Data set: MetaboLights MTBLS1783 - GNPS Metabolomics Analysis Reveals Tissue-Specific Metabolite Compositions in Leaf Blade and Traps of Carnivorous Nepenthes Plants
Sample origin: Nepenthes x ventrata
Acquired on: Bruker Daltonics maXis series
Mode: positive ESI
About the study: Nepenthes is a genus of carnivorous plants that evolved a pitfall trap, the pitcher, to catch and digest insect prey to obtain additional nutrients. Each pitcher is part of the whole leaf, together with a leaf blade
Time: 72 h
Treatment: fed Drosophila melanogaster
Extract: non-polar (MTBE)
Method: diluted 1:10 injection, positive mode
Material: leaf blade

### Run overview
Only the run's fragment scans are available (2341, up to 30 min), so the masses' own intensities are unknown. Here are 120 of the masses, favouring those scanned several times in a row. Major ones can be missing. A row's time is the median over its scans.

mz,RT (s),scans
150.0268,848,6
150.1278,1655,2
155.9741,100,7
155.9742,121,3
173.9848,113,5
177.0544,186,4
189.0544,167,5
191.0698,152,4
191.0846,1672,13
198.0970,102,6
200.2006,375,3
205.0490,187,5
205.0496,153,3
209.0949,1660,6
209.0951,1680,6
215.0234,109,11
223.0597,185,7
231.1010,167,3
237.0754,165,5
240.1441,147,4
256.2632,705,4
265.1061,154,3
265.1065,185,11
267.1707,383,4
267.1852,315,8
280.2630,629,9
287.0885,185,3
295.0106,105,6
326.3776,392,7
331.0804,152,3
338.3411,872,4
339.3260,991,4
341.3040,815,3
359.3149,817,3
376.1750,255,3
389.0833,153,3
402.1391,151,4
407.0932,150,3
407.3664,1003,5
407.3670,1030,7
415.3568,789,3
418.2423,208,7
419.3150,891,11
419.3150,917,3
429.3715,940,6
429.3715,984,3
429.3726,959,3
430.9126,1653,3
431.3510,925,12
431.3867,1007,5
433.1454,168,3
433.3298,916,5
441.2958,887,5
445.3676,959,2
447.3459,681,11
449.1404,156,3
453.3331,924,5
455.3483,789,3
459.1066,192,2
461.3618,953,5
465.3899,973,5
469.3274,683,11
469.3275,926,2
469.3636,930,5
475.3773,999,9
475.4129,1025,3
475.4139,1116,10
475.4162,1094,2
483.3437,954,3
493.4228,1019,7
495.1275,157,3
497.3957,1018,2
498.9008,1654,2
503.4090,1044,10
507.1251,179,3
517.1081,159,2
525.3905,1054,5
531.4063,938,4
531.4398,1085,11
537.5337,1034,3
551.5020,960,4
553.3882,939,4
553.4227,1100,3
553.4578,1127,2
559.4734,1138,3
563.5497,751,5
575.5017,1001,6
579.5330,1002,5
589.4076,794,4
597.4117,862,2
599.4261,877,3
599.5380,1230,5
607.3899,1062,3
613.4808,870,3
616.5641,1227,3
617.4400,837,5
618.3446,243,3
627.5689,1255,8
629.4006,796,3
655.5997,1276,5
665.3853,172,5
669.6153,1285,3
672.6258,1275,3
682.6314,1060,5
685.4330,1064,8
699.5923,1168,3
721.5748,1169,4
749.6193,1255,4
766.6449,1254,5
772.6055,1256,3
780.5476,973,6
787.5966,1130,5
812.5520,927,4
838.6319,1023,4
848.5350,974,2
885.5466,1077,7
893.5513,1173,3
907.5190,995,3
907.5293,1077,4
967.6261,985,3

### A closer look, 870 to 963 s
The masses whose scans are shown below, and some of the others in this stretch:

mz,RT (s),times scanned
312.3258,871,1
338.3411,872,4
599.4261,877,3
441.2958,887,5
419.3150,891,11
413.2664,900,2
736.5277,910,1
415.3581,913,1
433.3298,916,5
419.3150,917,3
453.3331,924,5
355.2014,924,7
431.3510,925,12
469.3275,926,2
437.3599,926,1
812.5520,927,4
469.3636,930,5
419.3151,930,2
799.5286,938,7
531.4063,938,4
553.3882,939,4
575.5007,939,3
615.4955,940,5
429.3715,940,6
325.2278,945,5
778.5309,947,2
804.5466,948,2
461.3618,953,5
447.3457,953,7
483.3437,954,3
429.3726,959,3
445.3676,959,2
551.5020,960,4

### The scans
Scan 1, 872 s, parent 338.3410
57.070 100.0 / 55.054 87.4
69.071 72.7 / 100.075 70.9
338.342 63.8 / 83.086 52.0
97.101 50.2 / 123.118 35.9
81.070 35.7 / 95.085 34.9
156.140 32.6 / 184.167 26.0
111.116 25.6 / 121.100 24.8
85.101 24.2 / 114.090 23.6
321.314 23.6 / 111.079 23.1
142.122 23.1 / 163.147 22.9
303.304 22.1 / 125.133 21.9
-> Likely formula C22H43NO ([M+H]+, ion C22H44NO+). Confidence 0.94.
Annotated peaks:
m/z 55.054 C4H7+
m/z 57.070 C4H9+
m/z 81.070 C6H9+
m/z 83.086 C6H11+
m/z 85.101 C6H13+
m/z 95.085 C7H11+
m/z 97.101 C7H13+
m/z 100.075 C5H10NO+
m/z 111.116 C8H15+
m/z 125.133 C9H17+
m/z 142.122 C8H16NO+ (loss of C14H28)
m/z 163.147 C12H19+
m/z 303.304 C22H39+ (loss of H2O + NH3)
m/z 321.314 C22H41O+ (loss of NH3)
m/z 338.342 C22H44NO+ (precursor)

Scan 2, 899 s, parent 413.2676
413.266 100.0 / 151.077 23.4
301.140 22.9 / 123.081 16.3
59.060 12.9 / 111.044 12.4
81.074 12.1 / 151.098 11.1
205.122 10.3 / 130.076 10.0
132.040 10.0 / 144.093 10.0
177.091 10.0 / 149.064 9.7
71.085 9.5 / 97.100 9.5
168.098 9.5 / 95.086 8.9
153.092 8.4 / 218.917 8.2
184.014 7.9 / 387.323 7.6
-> Tentative composition C26H37O4+. This spectrum alone may not be enough to confirm it.

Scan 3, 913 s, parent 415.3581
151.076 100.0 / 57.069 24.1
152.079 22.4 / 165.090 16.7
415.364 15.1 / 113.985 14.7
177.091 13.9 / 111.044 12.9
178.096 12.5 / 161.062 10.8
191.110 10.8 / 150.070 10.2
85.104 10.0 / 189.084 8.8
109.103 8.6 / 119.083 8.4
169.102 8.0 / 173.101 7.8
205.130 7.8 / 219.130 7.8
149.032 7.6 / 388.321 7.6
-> Fragments with one fitting formula: 151.076 C9H11O2+, 111.044 C6H7O2+.

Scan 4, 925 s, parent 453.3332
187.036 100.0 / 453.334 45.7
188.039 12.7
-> Ion formula C28H46NaO3+; adduct and structure open. This ion alone may not settle the call. Confidence 0.92.
Annotated peaks:
m/z 187.036 C9H8NaO3+
m/z 453.334 C28H46NaO3+ (precursor)

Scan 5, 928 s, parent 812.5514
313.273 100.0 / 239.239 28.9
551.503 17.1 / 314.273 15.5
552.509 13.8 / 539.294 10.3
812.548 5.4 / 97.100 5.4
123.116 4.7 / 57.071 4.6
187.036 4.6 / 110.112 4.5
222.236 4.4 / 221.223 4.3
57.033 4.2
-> The fragments point to sulfoquinovosyldiacylglycerol: SQDG 16:0_16:0, C41H78O12S, [M+NH4]+.
Annotated peaks:
m/z 57.033 C3H5O+
m/z 57.071 C4H9+
m/z 123.116 C9H15+
m/z 313.273 C19H37O3+
m/z 551.503 C35H67O4+
m/z 812.548 C41H82NO12S+ (precursor)

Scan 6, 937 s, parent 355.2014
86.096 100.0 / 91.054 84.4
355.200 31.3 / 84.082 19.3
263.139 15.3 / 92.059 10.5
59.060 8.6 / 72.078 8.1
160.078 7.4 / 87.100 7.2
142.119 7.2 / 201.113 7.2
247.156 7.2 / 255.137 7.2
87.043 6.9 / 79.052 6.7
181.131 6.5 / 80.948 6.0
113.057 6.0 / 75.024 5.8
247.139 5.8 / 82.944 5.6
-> Ion formula C21H27N2O3+; adduct and structure open. A better scan would help confirm this. Confidence 0.92.
Annotated peaks:
m/z 59.060 C2H7N2+
m/z 86.096 C5H12N+
m/z 87.043 C4H7O2+
m/z 91.054 C7H7+
m/z 255.137 C17H19O2+ (loss of C4H8N2O)
m/z 263.139 C14H19N2O3+ (loss of C7H8)
m/z 355.200 C21H27N2O3+ (precursor)

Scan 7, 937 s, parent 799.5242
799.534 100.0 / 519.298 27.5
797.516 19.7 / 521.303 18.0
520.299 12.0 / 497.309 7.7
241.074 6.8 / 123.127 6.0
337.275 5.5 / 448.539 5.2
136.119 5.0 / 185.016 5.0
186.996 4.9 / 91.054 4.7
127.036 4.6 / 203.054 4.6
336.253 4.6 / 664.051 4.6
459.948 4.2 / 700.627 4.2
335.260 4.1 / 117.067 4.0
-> Fragments with one fitting formula: 91.054 C7H7+. Often a marker: 91.054 (benzyl or tropylium); isomers are possible.

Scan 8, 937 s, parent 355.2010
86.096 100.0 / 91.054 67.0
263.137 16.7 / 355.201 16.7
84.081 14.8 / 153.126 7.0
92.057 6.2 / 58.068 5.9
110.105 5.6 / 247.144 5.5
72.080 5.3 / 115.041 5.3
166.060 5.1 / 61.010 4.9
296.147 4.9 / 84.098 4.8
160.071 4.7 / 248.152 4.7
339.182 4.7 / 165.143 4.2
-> Ion formula C21H27N2O3+; adduct and structure open. A better scan would help confirm this. Confidence 0.95.
Annotated peaks:
m/z 72.080 C4H10N+
m/z 84.081 C5H10N+
m/z 86.096 C5H12N+
m/z 91.054 C7H7+
m/z 153.126 C10H17O+
m/z 247.144 C14H19N2O2+ (loss of C7H8O)
m/z 355.201 C21H27N2O3+ (precursor)

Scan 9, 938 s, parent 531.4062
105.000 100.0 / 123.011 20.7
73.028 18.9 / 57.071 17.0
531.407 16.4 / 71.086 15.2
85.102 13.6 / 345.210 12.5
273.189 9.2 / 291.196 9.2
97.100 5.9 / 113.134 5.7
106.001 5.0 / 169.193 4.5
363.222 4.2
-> [M+H]+ of C30H58O5S; probably CCCCCCCCCCCCOC(=O)CCSCCC(=O)OCCCCCCC(O)CCCCC or a near isomer. Confidence 0.83.
Annotated peaks:
m/z 57.071 C4H9+
m/z 71.086 C5H11+
m/z 73.028 C3H5O2+
m/z 85.102 C6H13+
m/z 97.100 C7H13+
m/z 105.000 C3H5O2S+
m/z 123.011 C3H7O3S+
m/z 273.189 C15H29O2S+
m/z 345.210 C18H33O4S+ (loss of C12H26O)
m/z 531.407 C30H59O5S+ (precursor)

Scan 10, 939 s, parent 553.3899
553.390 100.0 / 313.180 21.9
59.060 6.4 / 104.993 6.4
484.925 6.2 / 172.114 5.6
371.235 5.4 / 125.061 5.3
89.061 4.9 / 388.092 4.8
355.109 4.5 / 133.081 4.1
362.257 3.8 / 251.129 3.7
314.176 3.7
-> Appears at about the same time as scan 9, and the two masses fit one molecule, C30H58O5S, as [M+H]+ there and [M+Na]+ here. The ion is then C30H58NaO5S+.

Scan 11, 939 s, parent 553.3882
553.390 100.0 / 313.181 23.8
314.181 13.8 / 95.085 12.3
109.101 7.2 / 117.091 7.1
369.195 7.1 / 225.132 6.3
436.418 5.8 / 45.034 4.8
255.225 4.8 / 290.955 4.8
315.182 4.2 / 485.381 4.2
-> Comes out with scan 9, and together they fit one molecule, C30H58O5S, as [M+H]+ there and [M+Na]+ here. [M+Na]+ of C30H58O5S; probably CCCCCCCCCCCCOC(=O)CCSCCC(=O)OCCCCCCC(O)CCCCC or a near isomer. This ion alone may not settle the call. Confidence 0.76.
Annotated peaks:
m/z 45.034 C2H5O+
m/z 95.085 C7H11+
m/z 109.101 C8H13+
m/z 117.091 C6H13O2+
m/z 313.181 C15H30NaO3S+
m/z 553.390 C30H58NaO5S+ (precursor)

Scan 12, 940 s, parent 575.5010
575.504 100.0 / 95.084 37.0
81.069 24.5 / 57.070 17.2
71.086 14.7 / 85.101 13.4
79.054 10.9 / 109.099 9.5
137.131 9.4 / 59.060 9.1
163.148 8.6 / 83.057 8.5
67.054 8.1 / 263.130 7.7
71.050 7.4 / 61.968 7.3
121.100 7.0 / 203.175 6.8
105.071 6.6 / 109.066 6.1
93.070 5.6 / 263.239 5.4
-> Tentative composition C37H67O4+.

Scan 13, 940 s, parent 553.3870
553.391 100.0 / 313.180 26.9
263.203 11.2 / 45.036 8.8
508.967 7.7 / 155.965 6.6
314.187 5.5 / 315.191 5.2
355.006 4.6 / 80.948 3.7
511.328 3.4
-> Appears at about the same time as scan 9, and together they fit one molecule, C30H58O5S, as [M+H]+ there and [M+Na]+ here. Tentatively CCCCCCCCCCCCOC(=O)CCSCCC(=O)OCCCCCCC(O)CCCCC or a related isomer (C30H58O5S, [M+Na]+). This ion alone may not settle the call. Confidence 0.66.
Annotated peaks:
m/z 263.203 C14H31O2S+
m/z 313.180 C15H30NaO3S+
m/z 553.391 C30H58NaO5S+ (precursor)

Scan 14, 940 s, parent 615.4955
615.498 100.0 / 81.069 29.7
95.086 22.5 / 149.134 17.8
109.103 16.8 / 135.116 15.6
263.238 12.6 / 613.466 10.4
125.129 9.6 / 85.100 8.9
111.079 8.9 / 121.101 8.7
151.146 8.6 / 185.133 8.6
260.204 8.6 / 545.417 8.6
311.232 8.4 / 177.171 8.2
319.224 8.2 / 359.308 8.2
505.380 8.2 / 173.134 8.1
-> Tentative composition C39H67O5+.

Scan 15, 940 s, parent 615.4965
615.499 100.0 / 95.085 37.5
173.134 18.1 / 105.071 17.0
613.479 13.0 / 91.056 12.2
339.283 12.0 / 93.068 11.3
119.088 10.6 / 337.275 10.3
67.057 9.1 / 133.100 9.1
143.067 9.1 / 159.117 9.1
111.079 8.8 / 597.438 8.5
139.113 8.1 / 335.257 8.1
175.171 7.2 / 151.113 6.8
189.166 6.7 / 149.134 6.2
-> Tentative composition C39H67O5+.

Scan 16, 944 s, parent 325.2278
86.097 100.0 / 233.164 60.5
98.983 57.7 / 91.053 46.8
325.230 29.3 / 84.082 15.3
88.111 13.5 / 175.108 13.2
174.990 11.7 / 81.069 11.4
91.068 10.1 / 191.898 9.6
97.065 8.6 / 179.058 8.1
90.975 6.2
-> Tentative composition C21H29N2O+. A better scan would help confirm this. Confidence 0.87.
Annotated peaks:
m/z 81.069 C6H9+
m/z 86.097 C5H12N+
m/z 97.065 C6H9O+
m/z 233.164 C14H21N2O+ (loss of C7H8)
m/z 325.230 C21H29N2O+ (precursor)

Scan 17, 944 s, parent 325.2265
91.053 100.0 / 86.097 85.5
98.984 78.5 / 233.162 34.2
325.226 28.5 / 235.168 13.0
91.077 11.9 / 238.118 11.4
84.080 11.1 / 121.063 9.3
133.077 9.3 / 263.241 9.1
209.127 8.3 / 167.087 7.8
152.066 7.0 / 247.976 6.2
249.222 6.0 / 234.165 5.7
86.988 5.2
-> Ion formula C21H29N2O+; adduct and structure open. A better scan would help confirm this. Confidence 0.98.
Annotated peaks:
m/z 84.080 C5H10N+
m/z 86.097 C5H12N+
m/z 91.053 C7H7+
m/z 325.226 C21H29N2O+ (precursor)

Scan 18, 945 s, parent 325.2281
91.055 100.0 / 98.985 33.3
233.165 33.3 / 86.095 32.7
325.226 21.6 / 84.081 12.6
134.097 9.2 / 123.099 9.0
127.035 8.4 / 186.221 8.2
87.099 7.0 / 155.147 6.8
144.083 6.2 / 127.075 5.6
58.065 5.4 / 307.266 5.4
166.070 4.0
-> Tentative composition C21H29N2O+. A better scan would help confirm this. Confidence 0.66.
Annotated peaks:
m/z 58.065 C3H8N+
m/z 84.081 C5H10N+
m/z 86.095 C5H12N+
m/z 91.055 C7H7+
m/z 134.097 C9H12N+ (loss of C12H17NO)
m/z 233.165 C14H21N2O+ (loss of C7H8)
m/z 325.226 C21H29N2O+ (precursor)

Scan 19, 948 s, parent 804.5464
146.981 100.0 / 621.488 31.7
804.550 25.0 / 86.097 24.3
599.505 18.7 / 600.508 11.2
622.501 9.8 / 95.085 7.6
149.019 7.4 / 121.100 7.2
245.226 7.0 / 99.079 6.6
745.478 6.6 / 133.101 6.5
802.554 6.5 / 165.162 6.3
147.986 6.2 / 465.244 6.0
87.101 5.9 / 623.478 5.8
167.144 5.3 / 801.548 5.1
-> Likely the lipid PC 36:4 (C44H80NO8P, [M+Na]+). A better scan would help confirm this. Confidence 0.86.
Annotated peaks:
m/z 86.097 C5H12N+
m/z 95.085 C7H11+
m/z 99.079 C6H11O+
m/z 133.101 C10H13+
m/z 146.981 C2H5NaO4P+
m/z 167.144 C11H19O+
m/z 245.226 C18H29+
m/z 599.505 C42H65NO+•
m/z 621.488 C41H65O4+
m/z 745.478 C41H71NaO8P+ (loss of C3H9N)
m/z 804.550 C44H80NNaO8P+ (precursor)

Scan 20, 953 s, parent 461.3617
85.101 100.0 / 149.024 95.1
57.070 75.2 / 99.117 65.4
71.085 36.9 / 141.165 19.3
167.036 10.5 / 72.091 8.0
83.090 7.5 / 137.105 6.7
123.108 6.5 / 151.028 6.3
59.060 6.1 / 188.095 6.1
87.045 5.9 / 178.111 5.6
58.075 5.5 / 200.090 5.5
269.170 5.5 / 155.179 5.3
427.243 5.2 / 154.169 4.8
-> Ion formula C29H49O4+; adduct and structure open. A better scan would help confirm this. Confidence 0.90.
Annotated peaks:
m/z 57.070 C4H9+
m/z 71.085 C5H11+
m/z 85.101 C6H13+
m/z 99.117 C7H15+
m/z 155.179 C11H23+

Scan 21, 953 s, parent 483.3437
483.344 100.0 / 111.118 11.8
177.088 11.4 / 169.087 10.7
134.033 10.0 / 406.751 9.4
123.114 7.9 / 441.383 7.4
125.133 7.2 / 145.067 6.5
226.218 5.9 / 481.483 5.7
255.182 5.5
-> Ion formula C29H48NaO4+; adduct and structure open. This ion alone may not settle the call.

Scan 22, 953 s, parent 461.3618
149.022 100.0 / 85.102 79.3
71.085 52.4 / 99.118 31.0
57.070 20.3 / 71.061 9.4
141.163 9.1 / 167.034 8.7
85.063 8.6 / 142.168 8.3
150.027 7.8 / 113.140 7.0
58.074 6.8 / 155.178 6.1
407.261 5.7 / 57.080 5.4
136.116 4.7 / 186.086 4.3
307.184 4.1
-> Ion formula C29H49O4+; adduct and structure open. A better scan would help confirm this. Confidence 0.90.
Annotated peaks:
m/z 57.070 C4H9+
m/z 71.085 C5H11+
m/z 85.102 C6H13+
m/z 99.118 C7H15+
m/z 141.163 C10H21+
m/z 149.022 C8H5O3+
m/z 167.034 C8H7O4+

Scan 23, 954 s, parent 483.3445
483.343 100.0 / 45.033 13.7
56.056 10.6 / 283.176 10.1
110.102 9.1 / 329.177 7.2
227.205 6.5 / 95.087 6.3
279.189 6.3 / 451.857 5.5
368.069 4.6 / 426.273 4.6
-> Ion formula C29H48NaO4+; adduct and structure open. This ion alone may not settle the call.

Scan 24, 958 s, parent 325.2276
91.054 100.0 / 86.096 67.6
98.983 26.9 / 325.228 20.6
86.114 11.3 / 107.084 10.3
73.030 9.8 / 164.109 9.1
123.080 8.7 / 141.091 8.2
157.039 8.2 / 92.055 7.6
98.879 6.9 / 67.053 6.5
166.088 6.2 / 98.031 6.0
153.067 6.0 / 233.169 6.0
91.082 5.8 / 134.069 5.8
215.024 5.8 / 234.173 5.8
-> Ion formula C21H29N2O+; adduct and structure open. A better scan would help confirm this. Confidence 0.97.
Annotated peaks:
m/z 86.096 C5H12N+
m/z 91.054 C7H7+
m/z 123.080 C8H11O+
m/z 157.039 C9H5N2O+ (loss of C12H24)
m/z 325.228 C21H29N2O+ (precursor)

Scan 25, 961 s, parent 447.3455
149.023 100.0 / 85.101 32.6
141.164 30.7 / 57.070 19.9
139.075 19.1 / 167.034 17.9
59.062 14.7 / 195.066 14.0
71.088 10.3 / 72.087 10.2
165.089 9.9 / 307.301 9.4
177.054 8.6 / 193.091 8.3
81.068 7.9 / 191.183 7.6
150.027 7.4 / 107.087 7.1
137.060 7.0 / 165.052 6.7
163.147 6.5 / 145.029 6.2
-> Tentatively CC(C)C(C)OC(=O)CC(C)C1CCC2C3C(O)CC4CC(=O)CCC4(C)C3CCC12C or a related isomer (C28H46O4, [M+H]+). Confidence 0.56. Class: Benzene and substituted derivatives.
Annotated peaks:
m/z 57.070 C4H9+
m/z 85.101 C6H13+
m/z 137.060 C8H9O2+
m/z 139.075 C8H11O2+
m/z 141.164 C10H21+
m/z 145.029 C9H5O2+
m/z 149.023 C8H5O3+
m/z 163.147 C12H19+
m/z 167.034 C8H7O4+
m/z 177.054 C10H9O3+

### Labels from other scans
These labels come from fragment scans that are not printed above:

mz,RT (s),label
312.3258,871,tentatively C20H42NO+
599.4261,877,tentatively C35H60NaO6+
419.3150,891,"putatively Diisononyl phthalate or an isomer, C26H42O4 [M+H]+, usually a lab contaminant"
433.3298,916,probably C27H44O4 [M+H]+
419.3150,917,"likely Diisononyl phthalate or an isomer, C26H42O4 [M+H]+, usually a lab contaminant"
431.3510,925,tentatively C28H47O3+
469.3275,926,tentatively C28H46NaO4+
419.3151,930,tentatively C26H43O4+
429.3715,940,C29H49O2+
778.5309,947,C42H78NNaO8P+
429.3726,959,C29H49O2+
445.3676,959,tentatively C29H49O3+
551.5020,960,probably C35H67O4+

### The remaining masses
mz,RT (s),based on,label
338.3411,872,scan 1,probably C22H43NO [M+H]+
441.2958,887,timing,"probably [M+Na]+ of the molecule that gives 419.3150 (putatively Diisononyl phthalate or an isomer), usually a lab contaminant"
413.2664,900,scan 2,tentatively C26H37O4+
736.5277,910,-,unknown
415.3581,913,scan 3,unknown
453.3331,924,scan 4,probably C28H46NaO3+
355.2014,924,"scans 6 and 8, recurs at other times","probably C21H27N2O3+ (perhaps background, or a peak's tail)"
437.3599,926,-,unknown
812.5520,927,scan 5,"SQDG 16:0_16:0, C41H78O12S [M+NH4]+"
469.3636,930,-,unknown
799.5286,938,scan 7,unknown
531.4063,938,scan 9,"likely CCCCCCCCCCCCOC(=O)CCSCCC(=O)OCCCCCCC(O)CCCCC or an isomer, C30H58O5S [M+H]+, usually a lab contaminant"
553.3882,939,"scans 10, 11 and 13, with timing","probably [M+Na]+ of the molecule that gives 531.4063 (likely CCCCCCCCCCCCOC(=O)CCSCCC(=O)OCCCCCCC(O)CCCCC or an isomer), usually a lab contaminant"
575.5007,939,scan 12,tentatively C37H67O4+
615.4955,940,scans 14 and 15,tentatively C39H67O5+
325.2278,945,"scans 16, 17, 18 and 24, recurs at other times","tentatively C21H29N2O+ (perhaps background, or a peak's tail)"
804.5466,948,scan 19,"likely PC 36:4, C44H80NO8P [M+Na]+"
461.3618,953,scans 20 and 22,probably C29H49O4+
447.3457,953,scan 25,"tentatively CC(C)C(C)OC(=O)CC(C)C1CCC2C3C(O)CC4CC(=O)CCC4(C)C3CCC12C or an isomer, C28H46O4 [M+H]+"
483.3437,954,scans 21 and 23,probably C29H48NaO4+

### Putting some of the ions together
- At 891 s, 2 masses probably come from one molecule, putatively Diisononyl phthalate or an isomer (C26H42O4), usually a lab contaminant: 419.3150 [M+H]+ and 441.2958 [M+Na]+.
- At 938 s, 2 masses probably come from one molecule, likely CCCCCCCCCCCCOC(=O)CCSCCC(=O)OCCCCCCC(O)CCCCC or an isomer (C30H58O5S), usually a lab contaminant: 531.4063 [M+H]+ and 553.3882 [M+Na]+.